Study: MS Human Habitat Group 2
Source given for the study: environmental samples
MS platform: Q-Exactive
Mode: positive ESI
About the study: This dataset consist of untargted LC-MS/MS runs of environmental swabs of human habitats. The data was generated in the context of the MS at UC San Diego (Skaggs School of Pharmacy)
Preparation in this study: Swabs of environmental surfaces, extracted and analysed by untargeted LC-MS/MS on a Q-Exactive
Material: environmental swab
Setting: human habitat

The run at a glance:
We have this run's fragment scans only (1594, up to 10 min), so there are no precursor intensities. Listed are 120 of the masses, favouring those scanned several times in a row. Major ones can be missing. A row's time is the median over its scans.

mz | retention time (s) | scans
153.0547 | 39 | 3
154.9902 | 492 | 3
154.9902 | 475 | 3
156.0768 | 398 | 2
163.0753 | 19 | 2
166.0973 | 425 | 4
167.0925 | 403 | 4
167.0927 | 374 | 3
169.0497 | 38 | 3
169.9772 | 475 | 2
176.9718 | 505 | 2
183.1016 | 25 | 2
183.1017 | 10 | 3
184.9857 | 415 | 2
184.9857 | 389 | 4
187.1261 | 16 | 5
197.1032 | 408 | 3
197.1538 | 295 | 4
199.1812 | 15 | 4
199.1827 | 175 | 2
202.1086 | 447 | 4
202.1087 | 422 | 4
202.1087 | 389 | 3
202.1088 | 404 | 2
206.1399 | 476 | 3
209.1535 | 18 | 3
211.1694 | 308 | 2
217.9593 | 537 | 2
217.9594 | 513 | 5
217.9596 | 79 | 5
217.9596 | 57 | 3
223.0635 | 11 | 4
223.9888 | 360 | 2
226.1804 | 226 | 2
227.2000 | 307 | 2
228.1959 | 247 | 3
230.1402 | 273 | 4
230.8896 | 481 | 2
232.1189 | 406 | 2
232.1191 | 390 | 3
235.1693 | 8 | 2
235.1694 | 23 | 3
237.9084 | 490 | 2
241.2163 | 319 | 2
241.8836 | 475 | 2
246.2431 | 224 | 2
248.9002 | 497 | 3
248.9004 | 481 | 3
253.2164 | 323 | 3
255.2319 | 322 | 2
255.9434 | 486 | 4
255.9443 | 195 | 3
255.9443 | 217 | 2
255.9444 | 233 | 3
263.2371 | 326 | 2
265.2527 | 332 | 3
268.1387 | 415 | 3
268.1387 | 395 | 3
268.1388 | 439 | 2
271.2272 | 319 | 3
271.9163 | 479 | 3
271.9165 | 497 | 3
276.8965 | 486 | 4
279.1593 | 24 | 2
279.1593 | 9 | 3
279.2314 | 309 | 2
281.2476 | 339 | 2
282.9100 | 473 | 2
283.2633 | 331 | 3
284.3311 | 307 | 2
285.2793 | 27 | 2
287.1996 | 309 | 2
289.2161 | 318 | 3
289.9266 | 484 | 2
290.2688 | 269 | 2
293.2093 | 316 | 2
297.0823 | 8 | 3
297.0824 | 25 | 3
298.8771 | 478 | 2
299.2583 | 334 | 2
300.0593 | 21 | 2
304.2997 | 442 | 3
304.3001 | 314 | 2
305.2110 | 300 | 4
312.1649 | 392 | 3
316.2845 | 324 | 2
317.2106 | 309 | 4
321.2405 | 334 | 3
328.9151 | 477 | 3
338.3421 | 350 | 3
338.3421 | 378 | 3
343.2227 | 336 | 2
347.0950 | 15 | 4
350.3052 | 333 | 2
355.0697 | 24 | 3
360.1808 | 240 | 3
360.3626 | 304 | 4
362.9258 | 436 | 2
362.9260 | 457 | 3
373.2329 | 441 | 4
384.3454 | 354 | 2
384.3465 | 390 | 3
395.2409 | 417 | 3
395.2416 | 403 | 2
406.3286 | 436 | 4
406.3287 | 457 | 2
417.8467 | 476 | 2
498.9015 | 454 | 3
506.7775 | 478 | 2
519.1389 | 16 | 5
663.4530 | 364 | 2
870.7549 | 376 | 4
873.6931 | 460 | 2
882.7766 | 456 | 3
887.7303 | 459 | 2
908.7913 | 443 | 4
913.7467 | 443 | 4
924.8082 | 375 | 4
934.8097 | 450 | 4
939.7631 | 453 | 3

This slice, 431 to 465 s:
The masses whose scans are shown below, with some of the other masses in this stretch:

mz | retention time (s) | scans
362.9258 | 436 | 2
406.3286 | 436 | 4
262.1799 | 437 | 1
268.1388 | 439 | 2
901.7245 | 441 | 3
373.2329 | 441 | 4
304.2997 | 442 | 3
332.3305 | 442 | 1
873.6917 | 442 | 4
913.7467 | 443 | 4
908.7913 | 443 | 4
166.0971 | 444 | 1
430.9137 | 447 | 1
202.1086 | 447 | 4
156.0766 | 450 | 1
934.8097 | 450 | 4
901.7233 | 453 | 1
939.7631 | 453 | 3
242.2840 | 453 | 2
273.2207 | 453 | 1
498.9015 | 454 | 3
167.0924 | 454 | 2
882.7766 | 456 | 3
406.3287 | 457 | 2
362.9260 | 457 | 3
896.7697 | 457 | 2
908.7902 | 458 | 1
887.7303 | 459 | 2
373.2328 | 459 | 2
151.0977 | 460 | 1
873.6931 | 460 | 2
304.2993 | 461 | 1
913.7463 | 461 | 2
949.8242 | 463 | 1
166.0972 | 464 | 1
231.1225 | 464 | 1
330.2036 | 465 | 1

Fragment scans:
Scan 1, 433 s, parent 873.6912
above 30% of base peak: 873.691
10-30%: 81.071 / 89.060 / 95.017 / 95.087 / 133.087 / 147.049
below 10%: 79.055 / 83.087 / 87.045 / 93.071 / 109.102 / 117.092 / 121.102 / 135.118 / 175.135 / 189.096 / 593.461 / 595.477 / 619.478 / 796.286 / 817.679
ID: By mass alone: 135.118 C10H15+, 133.087 C6H13O3+, 121.102 C9H13+, 109.102 C8H13+, 95.087 C7H11+, 93.071 C7H9+, 89.060 C4H9O2+, 87.045 C4H7O2+, 79.055 C6H7+. Often a marker: 133.087 (polyethylene glycol unit), 89.060 (polyethylene glycol unit); isomers are possible. No confident formula. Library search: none.

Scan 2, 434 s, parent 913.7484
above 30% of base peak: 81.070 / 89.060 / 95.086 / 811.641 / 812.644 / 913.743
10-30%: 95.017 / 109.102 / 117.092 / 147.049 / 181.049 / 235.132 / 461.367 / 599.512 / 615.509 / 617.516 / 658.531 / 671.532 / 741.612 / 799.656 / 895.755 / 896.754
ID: By mass alone: 109.102 C8H13+, 95.086 C7H11+, 89.060 C4H9O2+, 81.070 C6H9+. Often a marker: 89.060 (polyethylene glycol unit); isomers are possible. No confident formula. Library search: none.

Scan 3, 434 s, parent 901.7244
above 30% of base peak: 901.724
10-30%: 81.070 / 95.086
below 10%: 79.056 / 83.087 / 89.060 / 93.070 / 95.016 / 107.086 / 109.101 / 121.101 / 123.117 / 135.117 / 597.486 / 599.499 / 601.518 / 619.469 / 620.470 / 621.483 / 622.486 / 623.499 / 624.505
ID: By mass alone: 135.117 C10H15+, 123.117 C9H15+, 121.101 C9H13+, 109.101 C8H13+, 107.086 C8H11+, 95.086 C7H11+, 93.070 C7H9+, 89.060 C4H9O2+, 81.070 C6H9+. Often a marker: 89.060 (polyethylene glycol unit); isomers are possible. No confident formula. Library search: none.

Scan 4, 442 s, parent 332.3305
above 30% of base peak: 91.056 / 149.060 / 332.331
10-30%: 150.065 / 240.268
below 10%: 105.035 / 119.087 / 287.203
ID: Ion formula probably C23H42N+. A better scan would help confirm this.

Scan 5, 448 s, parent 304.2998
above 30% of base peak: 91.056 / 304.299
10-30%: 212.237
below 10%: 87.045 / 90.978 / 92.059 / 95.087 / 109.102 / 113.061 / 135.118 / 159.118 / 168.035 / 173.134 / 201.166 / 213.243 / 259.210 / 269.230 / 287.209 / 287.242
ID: By mass alone: 135.118 C10H15+. No confident formula. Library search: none.

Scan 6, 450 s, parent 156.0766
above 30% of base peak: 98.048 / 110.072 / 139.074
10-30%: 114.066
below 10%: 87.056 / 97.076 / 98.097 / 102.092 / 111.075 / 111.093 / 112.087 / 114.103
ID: Ion C6H10N3O2+, likely [M+H]+ of C6H9N3O2; structure open. Estimated probability 0.80.
Fragment ions:
- 139.074: C6H9N3O+•
- 114.066: C4H8N3O+
- 110.072: C5H8N3+
- 97.076: C5H9N2+
- 87.056: C3H7N2O+

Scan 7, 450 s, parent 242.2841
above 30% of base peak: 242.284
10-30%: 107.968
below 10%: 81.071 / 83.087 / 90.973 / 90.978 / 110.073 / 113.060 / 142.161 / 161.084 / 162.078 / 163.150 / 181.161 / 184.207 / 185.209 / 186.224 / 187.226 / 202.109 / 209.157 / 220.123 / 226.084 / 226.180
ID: Composition C16H36N+; not identified further.

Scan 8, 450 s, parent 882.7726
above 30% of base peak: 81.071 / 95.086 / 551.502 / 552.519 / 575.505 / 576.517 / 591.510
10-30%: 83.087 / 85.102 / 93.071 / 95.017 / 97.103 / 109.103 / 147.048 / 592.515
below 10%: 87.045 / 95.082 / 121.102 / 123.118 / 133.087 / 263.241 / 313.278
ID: By mass alone: 133.087 C6H13O3+, 123.118 C9H15+, 121.102 C9H13+, 95.086 C7H11+, 93.071 C7H9+, 87.045 C4H7O2+, 85.102 C6H13+, 83.087 C6H11+, 81.071 C6H9+. No confident formula. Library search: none.

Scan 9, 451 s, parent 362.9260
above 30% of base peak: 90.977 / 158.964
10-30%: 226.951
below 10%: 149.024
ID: Reads as salt cluster ion. Estimated probability 0.94.

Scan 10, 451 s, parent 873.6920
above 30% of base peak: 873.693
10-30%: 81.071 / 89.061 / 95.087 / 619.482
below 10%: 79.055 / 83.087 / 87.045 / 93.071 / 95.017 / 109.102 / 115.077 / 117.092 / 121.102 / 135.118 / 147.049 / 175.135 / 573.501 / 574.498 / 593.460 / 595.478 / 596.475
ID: By mass alone: 135.118 C10H15+, 121.102 C9H13+, 117.092 C6H13O2+, 109.102 C8H13+, 87.045 C4H7O2+, 79.055 C6H7+. No confident formula. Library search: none.

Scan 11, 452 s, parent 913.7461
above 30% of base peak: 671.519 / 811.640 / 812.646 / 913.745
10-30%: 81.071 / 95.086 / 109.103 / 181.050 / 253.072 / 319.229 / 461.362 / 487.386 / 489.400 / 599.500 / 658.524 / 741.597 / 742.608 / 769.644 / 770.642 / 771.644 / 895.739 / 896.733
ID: Mass differences fit H2O to 895.739. By mass alone: 95.086 C7H11+. No confident formula. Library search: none.

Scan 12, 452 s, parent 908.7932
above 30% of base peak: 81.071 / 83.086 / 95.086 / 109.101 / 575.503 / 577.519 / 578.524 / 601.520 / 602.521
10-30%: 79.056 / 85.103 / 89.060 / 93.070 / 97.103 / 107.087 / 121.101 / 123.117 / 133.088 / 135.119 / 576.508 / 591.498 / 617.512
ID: Ion C55H106NO8+, likely [M+NH4]+ of C55H102O8; structure open. This ion alone may not settle the call. Estimated probability 0.73.
Fragment ions:
- 577.519: C37H69O4+
- 575.503: C37H67O4+
- 123.117: C9H15+
- 121.101: C9H13+
- 109.101: C8H13+
- 107.087: C8H11+
- 97.103: C7H13+
- 95.086: C7H11+
- 93.070: C7H9+
- 83.086: C6H11+
- 81.071: C6H9+

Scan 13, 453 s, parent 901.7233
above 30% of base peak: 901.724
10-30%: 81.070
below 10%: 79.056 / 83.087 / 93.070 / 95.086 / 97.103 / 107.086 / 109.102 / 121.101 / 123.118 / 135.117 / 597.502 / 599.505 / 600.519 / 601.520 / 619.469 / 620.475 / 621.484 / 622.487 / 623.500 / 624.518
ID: Ion C57H98NaO6+, likely [M+Na]+ of C57H98O6; structure open. Estimated probability 0.94. Likely class: Glycerolipids.
Fragment ions:
- 901.724: C57H98NaO6+ precursor
- 619.469: C39H64NaO4+
- 597.502: C41H66NaO+
- 135.117: C10H15+
- 123.118: C9H15+
- 121.101: C9H13+
- 109.102: C8H13+
- 107.086: C8H11+
- 97.103: C7H13+
- 95.086: C7H11+
- 93.070: C7H9+
- 83.087: C6H11+
- 81.070: C6H9+

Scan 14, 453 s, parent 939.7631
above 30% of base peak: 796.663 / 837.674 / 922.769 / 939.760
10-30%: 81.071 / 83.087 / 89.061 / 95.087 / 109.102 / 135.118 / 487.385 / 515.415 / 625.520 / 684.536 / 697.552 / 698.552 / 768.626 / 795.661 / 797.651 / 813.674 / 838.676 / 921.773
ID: By mass alone: 135.118 C10H15+, 109.102 C8H13+, 89.061 C4H9O2+, 83.087 C6H11+. Often a marker: 89.061 (polyethylene glycol unit); isomers are possible. No confident formula. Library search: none.

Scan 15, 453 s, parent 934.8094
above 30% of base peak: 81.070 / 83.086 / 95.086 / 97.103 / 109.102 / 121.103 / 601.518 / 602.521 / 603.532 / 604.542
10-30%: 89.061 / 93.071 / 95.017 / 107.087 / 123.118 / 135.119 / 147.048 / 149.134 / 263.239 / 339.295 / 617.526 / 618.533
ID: Ion formula probably C57H108NO8+. This ion alone may not settle the call.

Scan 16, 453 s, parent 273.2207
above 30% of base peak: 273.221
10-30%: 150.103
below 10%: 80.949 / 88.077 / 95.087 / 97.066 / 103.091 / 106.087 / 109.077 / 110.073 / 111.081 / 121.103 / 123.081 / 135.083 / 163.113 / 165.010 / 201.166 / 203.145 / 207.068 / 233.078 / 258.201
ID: By mass alone: 123.081 C8H11O+, 111.081 C7H11O+, 95.087 C7H11+. No confident formula. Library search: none.

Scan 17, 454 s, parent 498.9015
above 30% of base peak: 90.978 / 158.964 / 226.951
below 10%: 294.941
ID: Reads as salt cluster ion. Estimated probability 0.96.

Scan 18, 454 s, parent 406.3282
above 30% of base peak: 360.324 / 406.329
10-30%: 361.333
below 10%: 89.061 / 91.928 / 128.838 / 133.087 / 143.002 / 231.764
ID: Tentatively 4-hydroxy-1-octadecylpyrrolidine-2-carboxylic acid, CCCCCCCCCCCCCCCCCCN1CC(O)CC1C(=O)O or a related isomer (C23H45NO3, [M+Na]+). Estimated probability 0.58.
Fragment ions:
- 406.329: C23H45NNaO3+ precursor
- 360.324: C22H43NNaO+

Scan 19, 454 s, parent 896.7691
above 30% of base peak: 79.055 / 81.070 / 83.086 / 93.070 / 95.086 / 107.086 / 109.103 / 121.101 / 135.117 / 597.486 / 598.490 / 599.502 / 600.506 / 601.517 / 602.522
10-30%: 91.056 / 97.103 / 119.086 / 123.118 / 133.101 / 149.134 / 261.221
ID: Level 3: TG 54:6 | C57H98O6 | [M+NH4]+.
Fragment ions:
- 135.117: C10H15+
- 133.101: C10H13+
- 121.101: C9H13+
- 119.086: C9H11+
- 107.086: C8H11+
- 97.103: C7H13+
- 95.086: C7H11+
- 93.070: C7H9+
- 91.056: C7H7+
- 83.086: C6H11+
- 81.070: C6H9+
- 79.055: C6H7+

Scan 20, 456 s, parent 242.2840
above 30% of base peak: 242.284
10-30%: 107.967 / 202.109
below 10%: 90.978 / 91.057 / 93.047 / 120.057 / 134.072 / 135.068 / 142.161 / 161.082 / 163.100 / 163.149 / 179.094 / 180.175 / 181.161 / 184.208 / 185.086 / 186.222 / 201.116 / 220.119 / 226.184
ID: Composition C16H36N+; not identified further.

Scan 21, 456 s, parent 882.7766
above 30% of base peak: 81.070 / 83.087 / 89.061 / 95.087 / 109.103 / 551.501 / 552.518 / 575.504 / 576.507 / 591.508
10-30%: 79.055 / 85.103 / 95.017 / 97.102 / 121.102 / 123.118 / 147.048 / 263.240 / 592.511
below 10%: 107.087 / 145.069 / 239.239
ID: By mass alone: 123.118 C9H15+, 121.102 C9H13+, 107.087 C8H11+, 97.102 C7H13+, 81.070 C6H9+, 79.055 C6H7+. No confident formula. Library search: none.

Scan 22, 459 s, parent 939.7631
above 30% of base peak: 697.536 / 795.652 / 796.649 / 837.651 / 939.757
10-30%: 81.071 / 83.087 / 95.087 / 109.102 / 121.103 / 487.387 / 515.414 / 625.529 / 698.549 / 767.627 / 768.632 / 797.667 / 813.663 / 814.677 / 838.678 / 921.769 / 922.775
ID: By mass alone: 121.103 C9H13+, 109.102 C8H13+, 95.087 C7H11+, 83.087 C6H11+, 81.071 C6H9+. No confident formula. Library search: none.

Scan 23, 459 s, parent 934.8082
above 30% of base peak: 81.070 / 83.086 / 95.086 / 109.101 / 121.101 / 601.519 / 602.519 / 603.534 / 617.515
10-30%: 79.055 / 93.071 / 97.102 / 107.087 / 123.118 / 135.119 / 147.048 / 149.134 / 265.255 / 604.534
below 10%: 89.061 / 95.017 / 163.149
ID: Ion formula probably C57H108NO8+. Estimated probability 0.79.
Fragment ions:
- 617.515: C39H69O5+
- 602.519: C38H68NO4+
- 601.519: C39H69O4+
- 265.255: C18H33O+
- 163.149: C12H19+
- 149.134: C11H17+
- 123.118: C9H15+
- 121.101: C9H13+
- 109.101: C8H13+
- 107.087: C8H11+
- 97.102: C7H13+
- 95.086: C7H11+
- 83.086: C6H11+
- 81.070: C6H9+
- 79.055: C6H7+

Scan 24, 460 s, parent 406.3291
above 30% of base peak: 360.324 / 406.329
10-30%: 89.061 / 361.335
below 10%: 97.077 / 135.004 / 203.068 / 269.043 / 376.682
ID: Tentatively 4-hydroxy-1-octadecylpyrrolidine-2-carboxylic acid, CCCCCCCCCCCCCCCCCCN1CC(O)CC1C(=O)O or a related isomer (C23H45NO3, [M+Na]+). Estimated probability 0.58.
Fragment ions:
- 406.329: C23H45NNaO3+ precursor
- 360.324: C22H43NNaO+

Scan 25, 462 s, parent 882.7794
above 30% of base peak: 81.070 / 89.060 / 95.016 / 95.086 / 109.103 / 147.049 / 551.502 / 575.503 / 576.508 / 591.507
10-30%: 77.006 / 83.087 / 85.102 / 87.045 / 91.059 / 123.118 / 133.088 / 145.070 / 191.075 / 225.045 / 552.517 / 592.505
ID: By mass alone: 95.086 C7H11+, 89.060 C4H9O2+, 81.070 C6H9+. Often a marker: 89.060 (polyethylene glycol unit); isomers are possible. No confident formula. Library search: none.

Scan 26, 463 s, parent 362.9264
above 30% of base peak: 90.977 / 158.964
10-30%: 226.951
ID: Reads as salt cluster ion. Estimated probability 0.94.

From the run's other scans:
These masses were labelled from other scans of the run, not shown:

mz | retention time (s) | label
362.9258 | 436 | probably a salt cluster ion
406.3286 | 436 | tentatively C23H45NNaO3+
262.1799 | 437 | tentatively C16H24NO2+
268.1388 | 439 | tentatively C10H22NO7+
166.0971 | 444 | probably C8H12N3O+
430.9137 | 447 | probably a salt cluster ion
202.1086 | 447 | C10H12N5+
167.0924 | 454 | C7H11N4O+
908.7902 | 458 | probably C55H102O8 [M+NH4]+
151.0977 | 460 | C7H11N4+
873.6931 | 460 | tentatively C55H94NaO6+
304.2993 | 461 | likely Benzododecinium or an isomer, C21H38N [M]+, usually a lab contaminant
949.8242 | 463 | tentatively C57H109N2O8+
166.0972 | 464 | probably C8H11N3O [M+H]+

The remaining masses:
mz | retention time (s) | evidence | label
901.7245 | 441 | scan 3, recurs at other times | unassigned (perhaps background, or a peak's tail)
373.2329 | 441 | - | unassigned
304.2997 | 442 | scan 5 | unassigned
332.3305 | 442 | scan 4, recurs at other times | tentatively C23H42N+ (perhaps background, or a peak's tail)
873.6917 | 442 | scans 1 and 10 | unassigned
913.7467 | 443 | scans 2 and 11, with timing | probably [M+Na]+ of the molecule that gives 908.7913 (C55H102O8)
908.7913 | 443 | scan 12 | probably C55H102O8 [M+NH4]+
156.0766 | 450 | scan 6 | probably C6H9N3O2 [M+H]+
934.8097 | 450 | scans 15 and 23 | tentatively C57H108NO8+
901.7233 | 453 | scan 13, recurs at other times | probably C57H98O6 [M+Na]+ (perhaps background, or a peak's tail)
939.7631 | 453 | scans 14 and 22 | unassigned
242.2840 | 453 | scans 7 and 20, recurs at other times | probably C16H36N+ (perhaps background, or a peak's tail)
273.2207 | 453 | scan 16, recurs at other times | unassigned (perhaps background, or a peak's tail)
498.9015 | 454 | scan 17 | probably a salt cluster ion
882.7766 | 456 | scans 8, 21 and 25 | unassigned
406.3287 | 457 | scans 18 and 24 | tentatively 4-hydroxy-1-octadecylpyrrolidine-2-carboxylic acid or an isomer, C23H45NO3 [M+Na]+
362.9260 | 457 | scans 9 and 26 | probably a salt cluster ion
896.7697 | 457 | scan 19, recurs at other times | TG 54:6, C57H98O6 [M+NH4]+ (perhaps background, or a peak's tail)
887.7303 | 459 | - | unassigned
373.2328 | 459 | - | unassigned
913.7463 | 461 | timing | probably [M+Na]+ of the molecule that gives 908.7902 (C55H102O8)
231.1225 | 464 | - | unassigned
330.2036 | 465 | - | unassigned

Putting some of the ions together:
- At 443 s, 2 masses probably come from one molecule, C55H102O8: 908.7913 [M+NH4]+ and 913.7467 [M+Na]+.
- At 458 s, 2 masses probably come from one molecule, C55H102O8: 908.7902 [M+NH4]+ and 913.7463 [M+Na]+.